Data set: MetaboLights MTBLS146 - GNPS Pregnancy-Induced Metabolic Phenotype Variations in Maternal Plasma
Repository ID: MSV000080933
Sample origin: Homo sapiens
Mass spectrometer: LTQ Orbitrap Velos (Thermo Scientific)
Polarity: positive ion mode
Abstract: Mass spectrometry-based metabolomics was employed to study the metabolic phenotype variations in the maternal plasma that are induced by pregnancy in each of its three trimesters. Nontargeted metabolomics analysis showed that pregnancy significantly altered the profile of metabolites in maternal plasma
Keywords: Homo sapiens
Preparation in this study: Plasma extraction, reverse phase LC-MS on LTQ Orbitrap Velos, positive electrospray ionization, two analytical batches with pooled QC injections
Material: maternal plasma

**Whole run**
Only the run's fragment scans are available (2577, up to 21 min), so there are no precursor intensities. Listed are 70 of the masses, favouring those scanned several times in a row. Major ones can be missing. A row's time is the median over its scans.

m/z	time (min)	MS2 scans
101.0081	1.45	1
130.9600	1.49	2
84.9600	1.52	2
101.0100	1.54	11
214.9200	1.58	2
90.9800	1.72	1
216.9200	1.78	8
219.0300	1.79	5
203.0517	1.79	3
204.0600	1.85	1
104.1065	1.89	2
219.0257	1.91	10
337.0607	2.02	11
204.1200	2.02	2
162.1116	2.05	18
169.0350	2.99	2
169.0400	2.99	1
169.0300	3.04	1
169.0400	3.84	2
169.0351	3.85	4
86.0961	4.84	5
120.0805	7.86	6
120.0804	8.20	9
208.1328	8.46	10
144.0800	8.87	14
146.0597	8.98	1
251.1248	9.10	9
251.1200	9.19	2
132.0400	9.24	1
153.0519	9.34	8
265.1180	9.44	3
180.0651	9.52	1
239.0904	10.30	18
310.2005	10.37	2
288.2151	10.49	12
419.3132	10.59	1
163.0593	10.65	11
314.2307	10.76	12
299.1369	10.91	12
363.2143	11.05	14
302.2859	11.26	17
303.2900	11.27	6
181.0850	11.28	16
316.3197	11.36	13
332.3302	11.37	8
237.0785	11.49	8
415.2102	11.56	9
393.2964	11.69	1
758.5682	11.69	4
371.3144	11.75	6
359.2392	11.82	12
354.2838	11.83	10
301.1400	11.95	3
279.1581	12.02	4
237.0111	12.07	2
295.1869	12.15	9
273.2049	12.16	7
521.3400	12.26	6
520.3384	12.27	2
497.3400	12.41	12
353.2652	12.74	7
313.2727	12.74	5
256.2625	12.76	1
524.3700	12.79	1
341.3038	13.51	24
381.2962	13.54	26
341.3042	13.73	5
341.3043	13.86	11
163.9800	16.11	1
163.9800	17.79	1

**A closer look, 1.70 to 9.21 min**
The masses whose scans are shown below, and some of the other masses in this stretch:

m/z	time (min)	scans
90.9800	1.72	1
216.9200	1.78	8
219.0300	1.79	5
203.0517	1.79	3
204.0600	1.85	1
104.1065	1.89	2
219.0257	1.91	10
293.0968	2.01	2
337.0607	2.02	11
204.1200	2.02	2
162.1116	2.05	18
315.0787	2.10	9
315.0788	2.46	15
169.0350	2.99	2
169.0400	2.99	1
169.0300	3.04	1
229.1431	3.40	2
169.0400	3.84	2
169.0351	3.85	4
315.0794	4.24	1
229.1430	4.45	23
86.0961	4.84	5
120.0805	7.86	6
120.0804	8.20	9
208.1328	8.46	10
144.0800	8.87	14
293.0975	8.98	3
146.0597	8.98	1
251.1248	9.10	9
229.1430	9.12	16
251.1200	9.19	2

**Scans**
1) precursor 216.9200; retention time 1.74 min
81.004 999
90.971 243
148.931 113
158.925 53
Likely inorganic or metal-containing ion. This scan alone may not settle the call.

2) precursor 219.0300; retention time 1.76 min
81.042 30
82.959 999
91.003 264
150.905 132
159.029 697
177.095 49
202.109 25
Likely inorganic or metal-containing ion. This scan alone may not settle the call.

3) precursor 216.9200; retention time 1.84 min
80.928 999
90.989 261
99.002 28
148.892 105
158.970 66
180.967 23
Likely inorganic or metal-containing ion.

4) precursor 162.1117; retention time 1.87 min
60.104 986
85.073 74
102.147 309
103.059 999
Tentative composition C7H16NO3+. This scan alone may not settle the call. Some main peaks are unassigned, so the spectrum may be mixed.

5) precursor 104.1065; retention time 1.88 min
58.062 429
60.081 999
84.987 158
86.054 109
Tentative composition C5H14NO+. This scan alone may not settle the call.
Peaks: m/z 60.081 C3H10N+

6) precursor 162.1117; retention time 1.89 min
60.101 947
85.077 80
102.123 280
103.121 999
Tentative composition C7H16NO3+. This scan alone may not settle the call. Some main peaks are unassigned, so the spectrum may be mixed.

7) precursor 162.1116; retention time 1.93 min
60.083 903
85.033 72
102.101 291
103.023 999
The ion is C7H16NO3+. This scan alone may not settle the call. Some main peaks are unassigned, so the spectrum may be mixed.

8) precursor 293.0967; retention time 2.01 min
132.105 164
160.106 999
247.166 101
The ion is C10H17N2O8+. This scan alone may not settle the call.

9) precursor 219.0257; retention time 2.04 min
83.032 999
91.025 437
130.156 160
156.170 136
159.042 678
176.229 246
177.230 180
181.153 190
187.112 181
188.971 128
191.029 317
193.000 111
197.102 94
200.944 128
Likely inorganic or metal-containing ion. This scan alone may not settle the call.

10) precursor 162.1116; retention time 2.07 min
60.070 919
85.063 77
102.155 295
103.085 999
Tentative composition C7H16NO3+. This scan alone may not settle the call. Some main peaks are unassigned, so the spectrum may be mixed.

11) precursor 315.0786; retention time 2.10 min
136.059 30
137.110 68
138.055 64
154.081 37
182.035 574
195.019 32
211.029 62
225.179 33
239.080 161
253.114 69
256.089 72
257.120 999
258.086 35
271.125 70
Tentative composition C10H16N2NaO8+. This scan alone may not settle the call. Some main peaks are unassigned, so the spectrum may be mixed.

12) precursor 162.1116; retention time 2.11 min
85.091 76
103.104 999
Tentative composition C7H16NO3+. This scan alone may not settle the call. Some main peaks are unassigned, so the spectrum may be mixed.

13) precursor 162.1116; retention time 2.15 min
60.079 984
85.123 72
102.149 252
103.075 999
Tentative composition C7H16NO3+. This scan alone may not settle the call. Some main peaks are unassigned, so the spectrum may be mixed.

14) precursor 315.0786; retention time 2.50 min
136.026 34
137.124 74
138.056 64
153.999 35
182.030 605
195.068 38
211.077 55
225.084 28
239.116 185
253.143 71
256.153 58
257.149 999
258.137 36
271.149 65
Tentative composition C10H16N2NaO8+. This scan alone may not settle the call. Some main peaks are unassigned, so the spectrum may be mixed.

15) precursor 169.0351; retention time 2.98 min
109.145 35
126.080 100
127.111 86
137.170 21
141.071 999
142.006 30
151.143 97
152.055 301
Tentative composition C5H5N4O3+. This scan alone may not settle the call. Some main peaks are unassigned, so the spectrum may be mixed.

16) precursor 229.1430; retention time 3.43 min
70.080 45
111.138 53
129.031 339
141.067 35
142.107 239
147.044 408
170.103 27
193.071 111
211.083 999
Tentative composition C12H21O4+. This scan alone may not settle the call. Some main peaks are unassigned, so the spectrum may be mixed.

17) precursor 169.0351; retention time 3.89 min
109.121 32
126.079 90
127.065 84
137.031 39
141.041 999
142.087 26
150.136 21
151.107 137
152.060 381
[M+H]+ of C5H4N4O3, probably Uric acid, O=c1[nH]c(=O)c2[nH]c(O)nc2[nH]1. This scan alone may not settle the call.
Peaks: m/z 141.041 C4H5N4O2+
Ranked candidates for C5H4N4O3 [M+H]+: Uric acid, O=c1[nH]c(=O)c2[nH]c(O)nc2[nH]1, p=0.73 | other, p=0.27

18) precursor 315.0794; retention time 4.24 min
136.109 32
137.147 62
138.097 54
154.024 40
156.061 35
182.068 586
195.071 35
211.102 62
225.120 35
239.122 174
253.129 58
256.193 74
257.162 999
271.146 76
The ion is C10H16N2NaO8+. This scan alone may not settle the call. Some main peaks are unassigned, so the spectrum may be mixed.

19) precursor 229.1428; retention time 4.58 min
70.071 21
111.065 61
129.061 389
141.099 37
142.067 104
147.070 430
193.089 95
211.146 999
Tentative composition C12H21O4+. This scan alone may not settle the call. Some main peaks are unassigned, so the spectrum may be mixed.

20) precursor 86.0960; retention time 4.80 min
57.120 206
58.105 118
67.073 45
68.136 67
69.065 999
Tentative composition C5H12N+. This scan alone may not settle the call. Some main peaks are unassigned, so the spectrum may be mixed.

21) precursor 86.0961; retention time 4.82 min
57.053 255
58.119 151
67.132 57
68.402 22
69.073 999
The ion is C5H12N+. This scan alone may not settle the call.

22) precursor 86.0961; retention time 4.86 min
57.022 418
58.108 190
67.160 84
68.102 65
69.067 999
The ion is C5H12N+. This scan alone may not settle the call.

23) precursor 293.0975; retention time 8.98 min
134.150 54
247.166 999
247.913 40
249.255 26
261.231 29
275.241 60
Tentative composition C10H17N2O8+. This ion alone may not settle the call. Some main peaks are unassigned, so the spectrum may be mixed.

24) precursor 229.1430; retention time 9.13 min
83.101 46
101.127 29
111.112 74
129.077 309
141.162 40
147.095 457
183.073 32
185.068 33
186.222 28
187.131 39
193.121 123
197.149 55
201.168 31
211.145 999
Tentative composition C12H21O4+. This scan alone may not settle the call. Some main peaks are unassigned, so the spectrum may be mixed.

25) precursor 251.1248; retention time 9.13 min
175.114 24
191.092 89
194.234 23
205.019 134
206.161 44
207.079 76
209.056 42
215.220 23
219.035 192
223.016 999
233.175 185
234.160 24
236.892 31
The ion is C12H20NaO4+. This ion alone may not settle the call. Some main peaks are unassigned, so the spectrum may be mixed.

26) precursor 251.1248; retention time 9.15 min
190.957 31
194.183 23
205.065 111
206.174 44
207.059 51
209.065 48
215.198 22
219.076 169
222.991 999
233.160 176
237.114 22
The ion is C12H20NaO4+. This ion alone may not settle the call. Some main peaks are unassigned, so the spectrum may be mixed.

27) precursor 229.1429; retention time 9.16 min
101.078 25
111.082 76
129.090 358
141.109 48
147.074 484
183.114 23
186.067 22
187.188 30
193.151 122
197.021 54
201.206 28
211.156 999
Tentative composition C12H21O4+. This scan alone may not settle the call. Some main peaks are unassigned, so the spectrum may be mixed.

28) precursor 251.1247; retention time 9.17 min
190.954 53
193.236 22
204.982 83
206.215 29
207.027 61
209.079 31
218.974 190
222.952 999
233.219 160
Tentative composition C12H20NaO4+. This ion alone may not settle the call. Some main peaks are unassigned, so the spectrum may be mixed.

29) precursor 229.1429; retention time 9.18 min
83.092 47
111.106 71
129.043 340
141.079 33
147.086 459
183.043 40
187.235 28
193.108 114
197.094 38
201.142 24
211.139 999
Tentative composition C12H21O4+. This scan alone may not settle the call. Some main peaks are unassigned, so the spectrum may be mixed.

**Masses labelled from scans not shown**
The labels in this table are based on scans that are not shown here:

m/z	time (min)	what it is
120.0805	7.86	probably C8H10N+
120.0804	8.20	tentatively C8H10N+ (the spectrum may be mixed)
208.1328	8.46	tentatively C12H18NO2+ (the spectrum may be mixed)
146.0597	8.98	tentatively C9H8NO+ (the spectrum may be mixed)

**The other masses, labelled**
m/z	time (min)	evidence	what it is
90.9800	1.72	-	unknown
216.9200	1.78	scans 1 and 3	probably an inorganic or metal-containing ion
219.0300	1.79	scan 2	probably an inorganic or metal-containing ion
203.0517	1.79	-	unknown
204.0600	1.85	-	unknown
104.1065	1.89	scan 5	tentatively C5H14NO+
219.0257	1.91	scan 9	probably an inorganic or metal-containing ion
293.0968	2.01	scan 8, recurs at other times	probably C10H17N2O8+ (perhaps background, or a peak's tail)
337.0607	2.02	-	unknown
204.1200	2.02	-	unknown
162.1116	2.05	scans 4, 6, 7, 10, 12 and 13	tentatively C7H16NO3+ (the spectrum may be mixed)
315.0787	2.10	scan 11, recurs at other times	tentatively C10H16N2NaO8+ (the spectrum may be mixed) (perhaps background, or a peak's tail)
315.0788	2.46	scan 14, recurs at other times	tentatively C10H16N2NaO8+ (the spectrum may be mixed) (perhaps background, or a peak's tail)
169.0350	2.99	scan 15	tentatively C5H5N4O3+ (the spectrum may be mixed)
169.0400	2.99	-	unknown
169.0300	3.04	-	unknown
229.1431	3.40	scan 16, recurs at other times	tentatively C12H21O4+ (the spectrum may be mixed) (perhaps background, or a peak's tail)
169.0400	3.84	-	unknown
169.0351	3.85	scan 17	likely Uric acid, C5H4N4O3 [M+H]+
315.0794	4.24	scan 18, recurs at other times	probably C10H16N2NaO8+ (the spectrum may be mixed) (perhaps background, or a peak's tail)
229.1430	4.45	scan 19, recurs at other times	tentatively C12H21O4+ (the spectrum may be mixed) (perhaps background, or a peak's tail)
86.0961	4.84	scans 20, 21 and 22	tentatively C5H12N+ (the spectrum may be mixed)
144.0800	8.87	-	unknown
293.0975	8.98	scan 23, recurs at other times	tentatively C10H17N2O8+ (the spectrum may be mixed) (perhaps background, or a peak's tail)
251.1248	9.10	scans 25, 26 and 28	probably C12H20NaO4+ (the spectrum may be mixed)
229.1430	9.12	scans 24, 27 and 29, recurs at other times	tentatively C12H21O4+ (the spectrum may be mixed) (perhaps background, or a peak's tail)
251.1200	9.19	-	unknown